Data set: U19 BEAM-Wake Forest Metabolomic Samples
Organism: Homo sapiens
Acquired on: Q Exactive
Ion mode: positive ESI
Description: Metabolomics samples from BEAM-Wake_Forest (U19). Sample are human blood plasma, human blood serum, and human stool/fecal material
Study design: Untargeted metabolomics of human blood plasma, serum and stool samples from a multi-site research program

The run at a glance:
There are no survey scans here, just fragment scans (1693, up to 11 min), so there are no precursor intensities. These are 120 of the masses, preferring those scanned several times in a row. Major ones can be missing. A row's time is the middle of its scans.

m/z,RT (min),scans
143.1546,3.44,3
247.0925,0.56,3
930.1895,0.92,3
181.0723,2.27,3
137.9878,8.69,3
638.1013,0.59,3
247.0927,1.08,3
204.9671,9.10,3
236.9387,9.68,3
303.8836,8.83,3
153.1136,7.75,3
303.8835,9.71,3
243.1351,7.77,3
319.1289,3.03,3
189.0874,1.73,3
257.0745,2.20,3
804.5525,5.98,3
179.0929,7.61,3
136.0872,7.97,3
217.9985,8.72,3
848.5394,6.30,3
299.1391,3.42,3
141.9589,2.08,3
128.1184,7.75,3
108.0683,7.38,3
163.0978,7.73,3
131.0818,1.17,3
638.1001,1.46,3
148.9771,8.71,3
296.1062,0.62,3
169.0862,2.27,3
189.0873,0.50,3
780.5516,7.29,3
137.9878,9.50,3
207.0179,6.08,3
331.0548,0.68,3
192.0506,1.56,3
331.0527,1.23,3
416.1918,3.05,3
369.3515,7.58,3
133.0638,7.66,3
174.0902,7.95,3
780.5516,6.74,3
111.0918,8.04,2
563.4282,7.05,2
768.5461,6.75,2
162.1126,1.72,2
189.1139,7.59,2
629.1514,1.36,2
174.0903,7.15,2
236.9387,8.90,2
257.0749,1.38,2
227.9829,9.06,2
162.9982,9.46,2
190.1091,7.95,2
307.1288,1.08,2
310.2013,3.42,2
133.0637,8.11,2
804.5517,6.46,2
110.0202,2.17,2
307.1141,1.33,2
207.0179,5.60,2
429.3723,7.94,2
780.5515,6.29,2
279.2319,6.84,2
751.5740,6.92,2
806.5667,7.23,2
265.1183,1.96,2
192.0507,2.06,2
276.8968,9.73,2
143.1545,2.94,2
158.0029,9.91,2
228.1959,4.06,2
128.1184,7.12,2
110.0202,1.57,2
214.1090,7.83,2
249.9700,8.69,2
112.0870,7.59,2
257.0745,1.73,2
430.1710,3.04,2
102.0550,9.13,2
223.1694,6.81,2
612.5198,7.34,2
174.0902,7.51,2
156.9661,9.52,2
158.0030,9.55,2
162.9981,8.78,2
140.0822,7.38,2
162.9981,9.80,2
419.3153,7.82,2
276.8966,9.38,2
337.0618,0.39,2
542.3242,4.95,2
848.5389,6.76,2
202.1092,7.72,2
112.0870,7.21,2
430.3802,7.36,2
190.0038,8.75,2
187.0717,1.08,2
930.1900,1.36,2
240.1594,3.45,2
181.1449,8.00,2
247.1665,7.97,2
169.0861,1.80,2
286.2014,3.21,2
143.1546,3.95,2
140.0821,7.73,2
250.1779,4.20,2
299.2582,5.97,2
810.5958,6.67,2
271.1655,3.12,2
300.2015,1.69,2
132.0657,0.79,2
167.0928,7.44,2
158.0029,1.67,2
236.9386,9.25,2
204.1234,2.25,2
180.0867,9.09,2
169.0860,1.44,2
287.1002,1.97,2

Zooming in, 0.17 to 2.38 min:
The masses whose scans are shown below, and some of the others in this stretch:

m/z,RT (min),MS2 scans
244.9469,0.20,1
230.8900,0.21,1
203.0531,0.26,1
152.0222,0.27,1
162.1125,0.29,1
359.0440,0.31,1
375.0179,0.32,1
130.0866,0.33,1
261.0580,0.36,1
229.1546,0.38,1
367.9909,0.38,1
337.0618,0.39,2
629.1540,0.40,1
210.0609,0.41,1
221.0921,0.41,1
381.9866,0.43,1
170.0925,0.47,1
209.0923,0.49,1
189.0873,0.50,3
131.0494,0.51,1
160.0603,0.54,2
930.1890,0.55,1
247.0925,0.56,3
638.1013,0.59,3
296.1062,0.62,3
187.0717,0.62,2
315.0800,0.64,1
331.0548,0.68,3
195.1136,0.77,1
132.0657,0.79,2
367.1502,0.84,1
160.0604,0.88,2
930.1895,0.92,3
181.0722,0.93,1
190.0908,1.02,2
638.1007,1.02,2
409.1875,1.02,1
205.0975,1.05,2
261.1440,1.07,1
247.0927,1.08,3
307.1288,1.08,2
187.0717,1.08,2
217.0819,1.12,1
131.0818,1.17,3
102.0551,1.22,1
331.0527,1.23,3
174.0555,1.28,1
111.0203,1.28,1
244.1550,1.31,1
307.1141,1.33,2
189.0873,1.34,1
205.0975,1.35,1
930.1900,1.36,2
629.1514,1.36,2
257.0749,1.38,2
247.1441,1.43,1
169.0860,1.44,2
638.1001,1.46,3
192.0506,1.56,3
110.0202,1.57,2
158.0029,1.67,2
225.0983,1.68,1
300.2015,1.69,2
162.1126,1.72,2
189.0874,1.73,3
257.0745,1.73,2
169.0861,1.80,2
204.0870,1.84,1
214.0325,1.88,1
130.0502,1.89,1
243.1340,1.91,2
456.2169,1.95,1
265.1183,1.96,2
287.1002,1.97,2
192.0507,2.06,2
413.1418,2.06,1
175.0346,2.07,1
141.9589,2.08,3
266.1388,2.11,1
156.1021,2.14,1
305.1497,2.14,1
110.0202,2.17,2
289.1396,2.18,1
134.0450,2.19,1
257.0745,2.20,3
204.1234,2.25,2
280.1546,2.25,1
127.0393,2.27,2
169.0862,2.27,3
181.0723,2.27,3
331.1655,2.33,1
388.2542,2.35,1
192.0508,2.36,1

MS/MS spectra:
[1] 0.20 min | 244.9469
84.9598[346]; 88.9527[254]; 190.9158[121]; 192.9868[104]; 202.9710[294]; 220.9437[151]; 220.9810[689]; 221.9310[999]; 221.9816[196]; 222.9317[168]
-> Likely inorganic or metal-containing ion. Estimated probability 0.80.

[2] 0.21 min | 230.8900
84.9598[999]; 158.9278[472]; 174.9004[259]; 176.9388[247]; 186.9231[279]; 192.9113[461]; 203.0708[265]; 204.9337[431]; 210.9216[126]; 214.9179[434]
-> Likely inorganic or metal-containing ion. Estimated probability 0.80.

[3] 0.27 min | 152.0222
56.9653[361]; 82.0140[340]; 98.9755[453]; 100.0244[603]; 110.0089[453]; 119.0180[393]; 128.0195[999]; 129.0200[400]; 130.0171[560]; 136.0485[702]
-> Formula: undetermined. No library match.

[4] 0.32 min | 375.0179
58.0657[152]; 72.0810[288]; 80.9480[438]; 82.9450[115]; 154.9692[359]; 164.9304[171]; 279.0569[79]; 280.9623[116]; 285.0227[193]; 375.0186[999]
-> Fragments with one fitting formula: 72.0810 C4H10N+, 58.0657 C3H8N+. Formula: undetermined. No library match.

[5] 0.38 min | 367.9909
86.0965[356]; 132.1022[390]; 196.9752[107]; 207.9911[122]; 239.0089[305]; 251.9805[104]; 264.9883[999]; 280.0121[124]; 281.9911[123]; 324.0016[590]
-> Likely metal adduct ion. Estimated probability 0.55.

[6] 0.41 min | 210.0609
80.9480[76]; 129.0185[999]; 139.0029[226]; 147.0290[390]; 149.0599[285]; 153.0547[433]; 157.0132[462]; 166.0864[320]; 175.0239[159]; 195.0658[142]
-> Likely Citric acid, O=C(O)CC(O)(CC(=O)O)C(=O)O (C6H8O7, [M+NH4]+). Estimated probability 0.71.
Peak assignments: 129.0185 = C5H5O4+ | 147.0290 = C5H7O5+ (loss of CH5NO2) | 157.0132 = C6H5O5+ (loss of 2 H2O + NH3) | 175.0239 = C6H7O6+ (loss of H2O + NH3)
Candidates for C6H8O7 [M+NH4]+, with the chance of each: Citric acid, O=C(O)CC(O)(CC(=O)O)C(=O)O, p=71% | 2-(dioxiran-3-ylmethyl)-2-hydroxybutanedioic acid, O=C(O)CC(O)(CC1OO1)C(=O)O, p=9% | something else, p=20%

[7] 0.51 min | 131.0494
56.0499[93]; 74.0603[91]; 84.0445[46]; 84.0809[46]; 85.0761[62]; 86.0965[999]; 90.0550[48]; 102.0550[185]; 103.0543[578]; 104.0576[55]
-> Precursor loses CO to 103.0543. Fragments with one fitting formula: 103.0543 C8H7+, 85.0761 C4H9N2+, 56.0499 C3H6N+. Formula: undetermined. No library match.

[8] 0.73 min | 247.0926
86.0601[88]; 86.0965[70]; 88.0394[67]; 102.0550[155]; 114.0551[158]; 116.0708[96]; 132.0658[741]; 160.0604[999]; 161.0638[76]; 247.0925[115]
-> The ion is C9H15N2O6+. Estimated probability 1.00.
Peak assignments: 86.0601 = C4H8NO+ | 86.0965 = C5H12N+ | 88.0394 = C3H6NO2+ | 102.0550 = C4H8NO2+ | 114.0551 = C5H8NO2+ | 116.0708 = C5H10NO2+ | 132.0658 = C5H10NO3+ | 160.0604 = C6H10NO4+ (loss of C3H5NO2) | 247.0925 = C9H15N2O6+ (precursor)
Candidates, with the chance of each: O=C(O)CN(CO)CCN(CC(=O)O)CC(=O)O as [M+H-H2O]+, p=17% | C=[N+](CCN(CC(=O)O)CC(=O)O)CC(=O)O as [M]+, p=6% | something else, p=77%

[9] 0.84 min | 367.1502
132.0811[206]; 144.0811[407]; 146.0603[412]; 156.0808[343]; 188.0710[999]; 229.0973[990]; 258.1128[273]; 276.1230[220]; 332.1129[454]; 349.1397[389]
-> Level 3: C17H22N2O7 | [M+H]+ | 1-beta-D-Glucopyranosyl-L-tryptophan or isomer | OC1C(CO)OC(n2cc(CC(N)C(=O)O)c3ccccc32)C(O)C1O.
Peak assignments: 132.0811 = C9H10N+ | 144.0811 = C10H10N+ | 146.0603 = C9H8NO+ | 156.0808 = C11H10N+ | 188.0710 = C11H10NO2+ | 229.0973 = C13H13N2O2+ | 258.1128 = C15H16NO3+ | 276.1230 = C15H18NO4+ (loss of C2H5NO3) | 332.1129 = C17H18NO6+ (loss of H2O + NH3)

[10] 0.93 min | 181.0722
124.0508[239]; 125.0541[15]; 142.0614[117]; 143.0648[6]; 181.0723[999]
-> Ion C7H9N4O2+, likely [M+H]+ of C7H8N4O2; structure open. Estimated probability 0.98.
Peak assignments: 124.0508 = C5H6N3O+ (loss of C2H3NO) | 142.0614 = C5H8N3O2+ (loss of C2HN) | 181.0723 = C7H9N4O2+ (precursor)
Candidates for C7H8N4O2 [M+H]+, with the chance of each: Theophylline, Cn1c(=O)c2[nH]cnc2n(C)c1=O, p=44% | Paraxanthine, Cn1c(O)nc2ncn(C)c2c1=O, p=11% | Cn1c2ncnc-2c(O)n(C)c1=O, p=7% | something else, p=38%

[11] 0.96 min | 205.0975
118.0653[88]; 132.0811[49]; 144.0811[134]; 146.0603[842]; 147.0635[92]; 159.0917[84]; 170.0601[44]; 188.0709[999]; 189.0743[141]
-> Tryptophan, C11H12N2O2, [M+H]+, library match (level 2). SMILES NC(Cc1c[nH]c2ccccc12)C(=O)O The isomer O=C(O)CNCc1c[nH]c2ccccc12 fits about as well.
Peak assignments: 118.0653 = C8H8N+ (loss of C3H5NO2) | 132.0811 = C9H10N+ (loss of C2H3NO2) | 144.0811 = C10H10N+ (loss of CH3NO2) | 146.0603 = C9H8NO+ (loss of C2H5NO) | 159.0917 = C10H11N2+ (loss of CH2O2) | 170.0601 = C11H8NO+ (loss of H2O + NH3) | 188.0709 = C11H10NO2+ (loss of NH3)

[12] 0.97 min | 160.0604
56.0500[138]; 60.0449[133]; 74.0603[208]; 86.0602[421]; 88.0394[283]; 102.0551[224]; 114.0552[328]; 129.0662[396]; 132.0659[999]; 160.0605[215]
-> The ion is C6H10NO4+. May be an in-source fragment. Estimated probability 0.98.
Peak assignments: 56.0500 = C3H6N+ | 60.0449 = C2H6NO+ | 74.0603 = C3H8NO+ (loss of C3H2O3) | 86.0602 = C4H8NO+ (loss of C2H2O3) | 88.0394 = C3H6NO2+ (loss of C3H4O2) | 102.0551 = C4H8NO2+ (loss of C2H2O2) | 114.0552 = C5H8NO2+ (loss of CH2O2) | 132.0659 = C5H10NO3+ (loss of CO) | 160.0605 = C6H10NO4+ (precursor)

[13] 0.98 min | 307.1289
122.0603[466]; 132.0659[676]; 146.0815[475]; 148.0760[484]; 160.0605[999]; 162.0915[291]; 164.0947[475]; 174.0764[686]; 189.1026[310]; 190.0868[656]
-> Ion C15H19N2O5+, likely [M+H]+ of C15H18N2O5; structure open. Estimated probability 0.88.
Peak assignments: 122.0603 = C7H8NO+ | 132.0659 = C5H10NO3+ | 146.0815 = C6H12NO3+ | 148.0760 = C9H10NO+ | 160.0605 = C6H10NO4+ | 162.0915 = C10H12NO+ | 164.0947 = C9H12N2O+• | 174.0764 = C7H12NO4+ | 189.1026 = C11H13N2O+ | 190.0868 = C11H12NO2+

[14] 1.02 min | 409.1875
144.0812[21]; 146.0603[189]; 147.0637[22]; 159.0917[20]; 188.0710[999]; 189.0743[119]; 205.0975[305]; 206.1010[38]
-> Elutes with scan 11, and the two masses fit one molecule, C11H12N2O2, as [M+H]+ there and [2M+H]+ here. So this ion is probably C22H25N4O4+.
Peak assignments: 146.0603 = C9H8NO+ | 188.0710 = C11H10NO2+ | 205.0975 = C11H13N2O2+

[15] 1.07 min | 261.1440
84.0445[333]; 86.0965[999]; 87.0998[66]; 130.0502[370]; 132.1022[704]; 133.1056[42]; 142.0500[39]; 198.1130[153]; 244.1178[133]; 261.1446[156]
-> [M+H]+ of gamma-Glutamylleucine (C11H20N2O5); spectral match. CC(C)CC(N=C(O)CCC(N)C(=O)O)C(=O)O Stereochemistry is not determined.
Peak assignments: 84.0445 = C4H6NO+ | 86.0965 = C5H12N+ | 130.0502 = C5H8NO3+ | 132.1022 = C6H14NO2+ | 142.0500 = C6H8NO3+ | 198.1130 = C10H16NO3+ (loss of CH5NO2) | 244.1178 = C11H18NO5+ (loss of NH3) | 261.1446 = C11H21N2O5+ (precursor)

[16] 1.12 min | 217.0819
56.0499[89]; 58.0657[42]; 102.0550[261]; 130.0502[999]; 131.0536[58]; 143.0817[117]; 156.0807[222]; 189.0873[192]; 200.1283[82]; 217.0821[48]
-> The ion is C8H13N2O5+. Estimated probability 0.98.
Peak assignments: 56.0499 = C3H6N+ | 58.0657 = C3H8N+ | 102.0550 = C4H8NO2+ | 130.0502 = C5H8NO3+ (loss of C3H5NO2) | 143.0817 = C6H11N2O2+ (loss of C2H2O3) | 189.0873 = C7H13N2O4+ (loss of CO) | 217.0821 = C8H13N2O5+ (precursor)

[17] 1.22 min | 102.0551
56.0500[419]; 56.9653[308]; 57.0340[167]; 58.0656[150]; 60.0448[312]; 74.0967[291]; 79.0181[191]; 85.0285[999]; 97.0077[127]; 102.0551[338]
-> The ion is C4H8NO2+. May be an in-source fragment. Estimated probability 0.99.
Peak assignments: 56.0500 = C3H6N+ (loss of CH2O2) | 57.0340 = C3H5O+ (loss of CH3NO) | 58.0656 = C3H8N+ (loss of CO2) | 60.0448 = C2H6NO+ (loss of C2H2O) | 85.0285 = C4H5O2+ (loss of NH3) | 102.0551 = C4H8NO2+ (precursor)

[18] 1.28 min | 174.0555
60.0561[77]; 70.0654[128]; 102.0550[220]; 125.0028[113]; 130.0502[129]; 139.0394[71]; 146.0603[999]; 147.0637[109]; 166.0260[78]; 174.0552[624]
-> Ion C10H8NO2+, likely [M+H]+ of C10H7NO2; structure open. Estimated probability 0.95.
Peak assignments: 146.0603 = C9H8NO+ (loss of CO) | 174.0552 = C10H8NO2+ (precursor)
Candidates for C10H7NO2 [M+H]+, with the chance of each: 2-quinolinecarboxylic acid, O=C(O)c1ccc2ccccc2n1, p=32% | something else, p=68%

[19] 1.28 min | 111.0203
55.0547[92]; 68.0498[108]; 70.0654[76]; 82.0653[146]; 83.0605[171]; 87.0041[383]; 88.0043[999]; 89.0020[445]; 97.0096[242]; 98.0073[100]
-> Formula: undetermined. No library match.

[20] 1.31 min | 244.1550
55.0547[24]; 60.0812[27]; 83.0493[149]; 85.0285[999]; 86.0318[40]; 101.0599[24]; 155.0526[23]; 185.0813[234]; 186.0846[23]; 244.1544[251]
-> [M]+ of CAR 5:1, C12H22NO4; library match, given at the level the spectrum supports.
Peak assignments: 60.0812 = C3H10N+ | 83.0493 = C5H7O+ | 85.0285 = C4H5O2+ | 101.0599 = C5H9O2+ | 185.0813 = C9H13O4+ (loss of C3H9N) | 244.1544 = C12H22NO4+ (precursor)

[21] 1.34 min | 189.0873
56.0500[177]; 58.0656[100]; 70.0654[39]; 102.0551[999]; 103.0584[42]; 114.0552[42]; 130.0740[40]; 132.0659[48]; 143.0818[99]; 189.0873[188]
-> The ion is C7H13N2O4+. Estimated probability 1.00.
Peak assignments: 56.0500 = C3H6N+ | 58.0656 = C3H8N+ | 102.0551 = C4H8NO2+ (loss of C3H5NO2) | 114.0552 = C5H8NO2+ (loss of C2H5NO2) | 132.0659 = C5H10NO3+ (loss of C2H3NO) | 143.0818 = C6H11N2O2+ (loss of CH2O2) | 189.0873 = C7H13N2O4+ (precursor)

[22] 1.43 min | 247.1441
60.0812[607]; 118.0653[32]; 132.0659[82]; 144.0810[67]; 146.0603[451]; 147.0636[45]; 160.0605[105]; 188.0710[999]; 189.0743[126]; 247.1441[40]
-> Level 2: Hypaphorine | C14H18N2O2 | [M+H]+ | C[N+](C)(C)C(Cc1c[nH]c2ccccc12)C(=O)[O-].
Peak assignments: 60.0812 = C3H10N+ protonated trimethylamine | 118.0653 = C8H8N+ | 144.0810 = C10H10N+ | 146.0603 = C9H8NO+ | 188.0710 = C11H10NO2+ (loss of C3H9N) | 247.1441 = C14H19N2O2+ (precursor)

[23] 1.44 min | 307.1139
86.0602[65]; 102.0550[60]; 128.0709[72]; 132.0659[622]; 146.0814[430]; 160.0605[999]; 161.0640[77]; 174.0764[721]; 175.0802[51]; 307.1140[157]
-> Ion C11H19N2O8+, likely [M+H]+ of C11H18N2O8; structure open. Estimated probability 0.99.
Peak assignments: 86.0602 = C4H8NO+ | 102.0550 = C4H8NO2+ | 128.0709 = C6H10NO2+ | 132.0659 = C5H10NO3+ | 146.0814 = C6H12NO3+ | 160.0605 = C6H10NO4+ | 174.0764 = C7H12NO4+ | 307.1140 = C11H19N2O8+ (precursor)
Candidates for C11H18N2O8 [M+H]+, with the chance of each: CC(C(=O)O)N(CCN(CC(=O)O)CC(=O)O)CC(=O)O, p=14% | COC(=O)CN(CCN(CC(=O)O)CC(=O)O)CC(=O)O (in silico), p=4% | CC(CN(CC(=O)O)CC(=O)O)N(CC(=O)O)CC(=O)O, p=3% | something else, p=79%

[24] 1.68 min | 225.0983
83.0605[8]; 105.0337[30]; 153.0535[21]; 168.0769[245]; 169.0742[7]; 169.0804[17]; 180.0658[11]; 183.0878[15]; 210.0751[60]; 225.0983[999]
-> Likely Theacrine, Cn1c(=O)c2c(n(C)c1=O)n(C)c(=O)n2C (C9H12N4O3, [M+H]+). Estimated probability 0.71. Likely class: Imidazopyrimidines.
Peak assignments: 105.0337 = C7H5O+ | 168.0769 = C7H10N3O2+ (loss of C2H3NO) | 183.0878 = C7H11N4O2+ (loss of C2H2O) | 210.0751 = C8H10N4O3+• | 225.0983 = C9H13N4O3+ (precursor)
Candidates for C9H12N4O3 [M+H]+, with the chance of each: Theacrine, Cn1c(=O)c2c(n(C)c1=O)n(C)c(=O)n2C, p=71% | something else, p=29%

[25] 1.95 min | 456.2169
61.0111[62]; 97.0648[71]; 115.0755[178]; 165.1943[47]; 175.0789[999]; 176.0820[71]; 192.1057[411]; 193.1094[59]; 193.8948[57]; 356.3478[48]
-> Fragments with one fitting formula: 115.0755 C6H11O2+, 97.0648 C6H9O+. Candidate ion formulas, none certain: C21H34N3O6S+ 0.11. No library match.

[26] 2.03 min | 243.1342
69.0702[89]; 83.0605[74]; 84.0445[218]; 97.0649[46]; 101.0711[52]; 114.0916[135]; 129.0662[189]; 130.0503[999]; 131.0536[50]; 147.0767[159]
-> The ion is C11H19N2O4+. Estimated probability 1.00.
Peak assignments: 69.0702 = C5H9+ | 83.0605 = C4H7N2+ | 84.0445 = C4H6NO+ | 97.0649 = C6H9O+ | 101.0711 = C4H9N2O+ | 114.0916 = C6H12NO+ | 129.0662 = C5H9N2O2+ | 130.0503 = C5H8NO3+ | 147.0767 = C5H11N2O3+ (loss of C6H8O)

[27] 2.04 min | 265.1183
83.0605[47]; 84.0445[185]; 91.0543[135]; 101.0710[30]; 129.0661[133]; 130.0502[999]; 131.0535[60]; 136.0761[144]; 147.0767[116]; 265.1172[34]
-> Level 2: Phenylacetylglutamine | C13H16N2O4 | [M+H]+ | N=C(O)CCC(N=C(O)Cc1ccccc1)C(=O)O Isomers are not excluded.
Peak assignments: 83.0605 = C4H7N2+ | 84.0445 = C4H6NO+ | 91.0543 = C7H7+ benzyl/tropylium | 101.0710 = C4H9N2O+ | 129.0661 = C5H9N2O2+ | 130.0502 = C5H8NO3+ | 136.0761 = C8H10NO+ | 147.0767 = C5H11N2O3+ | 265.1172 = C13H17N2O4+ (precursor)

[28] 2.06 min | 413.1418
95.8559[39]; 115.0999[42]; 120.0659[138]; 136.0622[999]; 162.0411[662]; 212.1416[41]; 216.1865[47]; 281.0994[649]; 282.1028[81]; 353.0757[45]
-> [M+H]+ of C15H20N6O8. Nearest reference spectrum N6-Threonylcarbamoyladenosine, CC(O)C(NC(=O)Nc1ncnc2c1ncn2C1OC(CO)C(O)C1O)C(=O)O; the fit is partial, so an isomer is as likely.
Peak assignments: 120.0659 = C4H10NO3+ | 136.0622 = C5H6N5+ | 162.0411 = C6H4N5O+ | 281.0994 = C10H13N6O4+

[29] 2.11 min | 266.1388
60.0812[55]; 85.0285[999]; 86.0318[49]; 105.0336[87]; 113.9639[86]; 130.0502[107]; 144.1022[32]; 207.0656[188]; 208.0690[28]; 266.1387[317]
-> Tentative: Benzoyl-carnitine (C14H20NO4, [M]+), O=C(O)CC(C[N+](C)(C)C)OC(=O)c1ccccc1, or a close isomer.
Peak assignments: 60.0812 = C3H10N+ | 85.0285 = C4H5O2+ | 105.0336 = C7H5O+ | 144.1022 = C7H14NO2+ | 207.0656 = C11H11O4+ (loss of C3H9N) | 266.1387 = C14H20NO4+ (precursor)

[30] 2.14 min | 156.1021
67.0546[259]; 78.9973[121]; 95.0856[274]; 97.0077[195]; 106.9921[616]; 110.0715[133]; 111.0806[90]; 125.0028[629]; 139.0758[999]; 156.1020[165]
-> The ion is C8H14NO2+.

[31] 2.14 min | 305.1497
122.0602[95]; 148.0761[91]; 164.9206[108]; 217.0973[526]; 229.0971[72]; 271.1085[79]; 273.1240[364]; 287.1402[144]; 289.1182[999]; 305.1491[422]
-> Ion C16H21N2O4+, likely [M+H]+ of C16H20N2O4; structure open. Estimated probability 0.78.
Peak assignments: 122.0602 = C7H8NO+ | 148.0761 = C9H10NO+ | 217.0973 = C12H13N2O2+ (loss of C4H8O2) | 229.0971 = C13H13N2O2+ (loss of C3H8O2) | 271.1085 = C15H15N2O3+ | 273.1240 = C15H17N2O3+ (loss of CH4O) | 287.1402 = C16H19N2O3+ (loss of H2O) | 289.1182 = C15H17N2O4+ (loss of CH4) | 305.1491 = C16H21N2O4+ (precursor)
Candidates for C16H20N2O4 [M+H]+, with the chance of each: Tomaymycin, CC=C1CC2C(OC)Nc3cc(O)c(OC)cc3C(=O)N2C1, p=50% | something else, p=50%

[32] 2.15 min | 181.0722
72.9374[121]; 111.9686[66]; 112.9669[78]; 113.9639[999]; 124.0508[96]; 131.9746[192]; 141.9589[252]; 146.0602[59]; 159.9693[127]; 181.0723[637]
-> Best ion formula, uncertain: C7H9N4O2+. Some main peaks are unassigned, so the spectrum may be mixed.

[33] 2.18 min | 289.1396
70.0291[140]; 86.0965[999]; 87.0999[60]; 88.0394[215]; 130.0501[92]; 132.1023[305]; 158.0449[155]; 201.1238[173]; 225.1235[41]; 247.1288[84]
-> Ion C12H21N2O6+, likely [M+H]+ of C12H20N2O6; structure open. Estimated probability 1.00.
Peak assignments: 70.0291 = C3H4NO+ | 86.0965 = C5H12N+ | 88.0394 = C3H6NO2+ | 130.0501 = C5H8NO3+ | 132.1023 = C6H14NO2+ | 158.0449 = C6H8NO4+ | 201.1238 = C9H17N2O3+ (loss of C3H4O3) | 225.1235 = C11H17N2O3+ (loss of CH2O2 + H2O) | 247.1288 = C10H19N2O5+ (loss of C2H2O)

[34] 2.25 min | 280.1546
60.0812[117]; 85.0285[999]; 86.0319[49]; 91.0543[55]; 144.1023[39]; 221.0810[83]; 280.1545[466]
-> [M]+ of Phenylacetyl-carnitine (C15H22NO4); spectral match. C[N+](C)(C)CC(CC(=O)O)OC(=O)Cc1ccccc1.
Peak assignments: 60.0812 = C3H10N+ protonated trimethylamine | 85.0285 = C4H5O2+ acylcarnitine marker | 91.0543 = C7H7+ benzyl/tropylium | 144.1023 = C7H14NO2+ | 221.0810 = C12H13O4+ (loss of C3H9N) | 280.1545 = C15H22NO4+ (precursor)

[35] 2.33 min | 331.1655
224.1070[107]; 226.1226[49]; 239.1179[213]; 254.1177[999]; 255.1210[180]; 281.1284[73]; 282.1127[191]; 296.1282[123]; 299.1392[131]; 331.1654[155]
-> Ion C18H23N2O4+, likely [M+H]+ of C18H22N2O4; structure open. Estimated probability 0.82.
Peak assignments: 224.1070 = C15H14NO+ | 226.1226 = C15H16NO+ | 239.1179 = C15H15N2O+ (loss of C3H8O3) | 254.1177 = C16H16NO2+ (loss of C2H7NO2) | 281.1284 = C17H17N2O2+ | 282.1127 = C17H16NO3+ | 296.1282 = C18H18NO3+ (loss of H2O + NH3) | 299.1392 = C17H19N2O3+ (loss of CH4O) | 331.1654 = C18H23N2O4+ (precursor)

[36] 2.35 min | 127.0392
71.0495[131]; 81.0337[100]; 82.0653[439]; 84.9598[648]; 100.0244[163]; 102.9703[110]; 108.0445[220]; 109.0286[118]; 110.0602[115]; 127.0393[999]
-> Best ion formula, uncertain: C6H7O3+. This ion alone may not settle the call. Some main peaks are unassigned, so the spectrum may be mixed.

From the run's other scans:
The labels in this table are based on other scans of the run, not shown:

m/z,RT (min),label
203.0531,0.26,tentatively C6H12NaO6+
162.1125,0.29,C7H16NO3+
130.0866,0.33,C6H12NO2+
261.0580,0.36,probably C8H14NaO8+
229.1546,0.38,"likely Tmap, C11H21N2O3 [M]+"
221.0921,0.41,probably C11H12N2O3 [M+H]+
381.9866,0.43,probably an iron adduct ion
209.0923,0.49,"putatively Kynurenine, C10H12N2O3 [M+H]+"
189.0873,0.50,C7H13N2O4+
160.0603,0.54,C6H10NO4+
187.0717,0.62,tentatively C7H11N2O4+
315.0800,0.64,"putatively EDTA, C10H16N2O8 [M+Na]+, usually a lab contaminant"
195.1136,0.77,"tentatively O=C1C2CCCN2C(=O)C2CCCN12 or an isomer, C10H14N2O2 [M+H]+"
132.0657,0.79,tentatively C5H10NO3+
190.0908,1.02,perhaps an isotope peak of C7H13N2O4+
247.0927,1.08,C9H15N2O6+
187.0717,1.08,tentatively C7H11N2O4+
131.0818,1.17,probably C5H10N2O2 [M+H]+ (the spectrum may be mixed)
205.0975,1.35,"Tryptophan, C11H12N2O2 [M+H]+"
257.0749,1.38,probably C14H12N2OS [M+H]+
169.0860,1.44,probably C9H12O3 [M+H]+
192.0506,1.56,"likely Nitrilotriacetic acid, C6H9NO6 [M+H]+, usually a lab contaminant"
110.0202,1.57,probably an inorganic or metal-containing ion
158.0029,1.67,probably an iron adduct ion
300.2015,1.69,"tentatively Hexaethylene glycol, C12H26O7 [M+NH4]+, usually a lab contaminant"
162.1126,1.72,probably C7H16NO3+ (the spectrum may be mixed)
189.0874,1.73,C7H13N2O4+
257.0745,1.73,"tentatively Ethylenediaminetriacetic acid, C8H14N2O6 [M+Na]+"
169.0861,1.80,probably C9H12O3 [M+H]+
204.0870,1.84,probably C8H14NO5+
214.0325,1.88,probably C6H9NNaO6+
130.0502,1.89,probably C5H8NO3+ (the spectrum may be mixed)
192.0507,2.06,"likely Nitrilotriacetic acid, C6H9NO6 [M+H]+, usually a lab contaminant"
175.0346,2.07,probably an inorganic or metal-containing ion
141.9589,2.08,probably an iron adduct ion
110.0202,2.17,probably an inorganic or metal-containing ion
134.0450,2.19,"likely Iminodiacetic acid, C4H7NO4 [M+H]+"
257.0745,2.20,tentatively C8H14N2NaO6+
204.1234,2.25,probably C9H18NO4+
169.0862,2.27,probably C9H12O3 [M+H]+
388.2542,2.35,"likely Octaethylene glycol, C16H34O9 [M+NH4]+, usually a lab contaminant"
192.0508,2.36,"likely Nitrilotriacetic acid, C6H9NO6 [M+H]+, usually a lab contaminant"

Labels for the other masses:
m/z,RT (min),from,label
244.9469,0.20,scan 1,probably an inorganic or metal-containing ion
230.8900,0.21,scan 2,probably an inorganic or metal-containing ion
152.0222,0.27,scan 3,not assigned
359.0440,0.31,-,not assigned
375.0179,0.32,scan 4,not assigned
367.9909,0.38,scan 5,probably a metal adduct ion
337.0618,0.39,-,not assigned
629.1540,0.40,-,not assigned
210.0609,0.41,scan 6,"likely Citric acid, C6H8O7 [M+NH4]+"
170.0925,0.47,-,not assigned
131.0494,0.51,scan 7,not assigned
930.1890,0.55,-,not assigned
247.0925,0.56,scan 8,C9H15N2O6+
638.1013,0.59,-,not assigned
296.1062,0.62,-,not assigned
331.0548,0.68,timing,"probably [M+K]+ of the molecule that gives 315.0800 (putatively EDTA), usually a lab contaminant"
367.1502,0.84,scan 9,"tentatively 1-beta-D-Glucopyranosyl-L-tryptophan or an isomer, C17H22N2O7 [M+H]+"
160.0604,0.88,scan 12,C6H10NO4+
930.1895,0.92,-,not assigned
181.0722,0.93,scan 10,probably C7H8N4O2 [M+H]+
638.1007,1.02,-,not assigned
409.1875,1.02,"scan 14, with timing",probably [2M+H]+ of the molecule that gives 205.0975 (putatively Tryptophan or an isomer)
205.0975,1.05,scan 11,"putatively Tryptophan or an isomer, C11H12N2O2 [M+H]+"
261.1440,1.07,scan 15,"putatively gamma-Glutamylleucine or an isomer, C11H20N2O5 [M+H]+"
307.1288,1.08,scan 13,probably C15H18N2O5 [M+H]+
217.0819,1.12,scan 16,C8H13N2O5+
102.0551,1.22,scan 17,C4H8NO2+
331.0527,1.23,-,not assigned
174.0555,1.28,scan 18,probably C10H7NO2 [M+H]+
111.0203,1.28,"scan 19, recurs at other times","not assigned (perhaps background, or a peak's tail)"
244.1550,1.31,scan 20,"putatively CAR 5:1, C12H22NO4 [M]+"
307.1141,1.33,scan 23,probably C11H18N2O8 [M+H]+
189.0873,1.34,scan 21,C7H13N2O4+
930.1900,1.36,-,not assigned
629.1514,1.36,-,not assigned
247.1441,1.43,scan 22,"putatively Hypaphorine, C14H18N2O2 [M+H]+"
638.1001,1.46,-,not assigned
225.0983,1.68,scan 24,"likely Theacrine, C9H12N4O3 [M+H]+"
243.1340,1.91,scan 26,C11H19N2O4+
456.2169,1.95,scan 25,not assigned
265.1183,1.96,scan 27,"putatively Phenylacetylglutamine, C13H16N2O4 [M+H]+"
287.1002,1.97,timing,probably [M+Na]+ of the molecule that gives 265.1183 (putatively Phenylacetylglutamine)
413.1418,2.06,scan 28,"tentatively N6-Threonylcarbamoyladenosine or an isomer, C15H20N6O8 [M+H]+"
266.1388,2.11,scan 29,"tentatively Benzoyl-carnitine or an isomer, C14H20NO4 [M]+"
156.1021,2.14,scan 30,probably C8H14NO2+
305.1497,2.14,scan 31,probably C16H20N2O4 [M+H]+
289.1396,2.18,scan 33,probably C12H20N2O6 [M+H]+
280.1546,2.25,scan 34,"putatively Phenylacetyl-carnitine, C15H22NO4 [M]+"
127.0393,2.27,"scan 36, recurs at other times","tentatively C6H7O3+ (the spectrum may be mixed) (perhaps background, or a peak's tail)"
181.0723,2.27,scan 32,tentatively C7H9N4O2+ (the spectrum may be mixed)
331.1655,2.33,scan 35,probably C18H22N2O4 [M+H]+

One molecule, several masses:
- At 0.64 min, 2 masses probably come from one molecule, putatively EDTA (C10H16N2O8), usually a lab contaminant: 315.0800 [M+Na]+ and 331.0548 [M+K]+.
- At 1.05 min, 2 masses probably come from one molecule, putatively Tryptophan or an isomer (C11H12N2O2): 205.0975 [M+H]+ and 409.1875 [2M+H]+.
- At 1.96 min, 2 masses probably come from one molecule, putatively Phenylacetylglutamine (C13H16N2O4): 265.1183 [M+H]+ and 287.1002 [M+Na]+.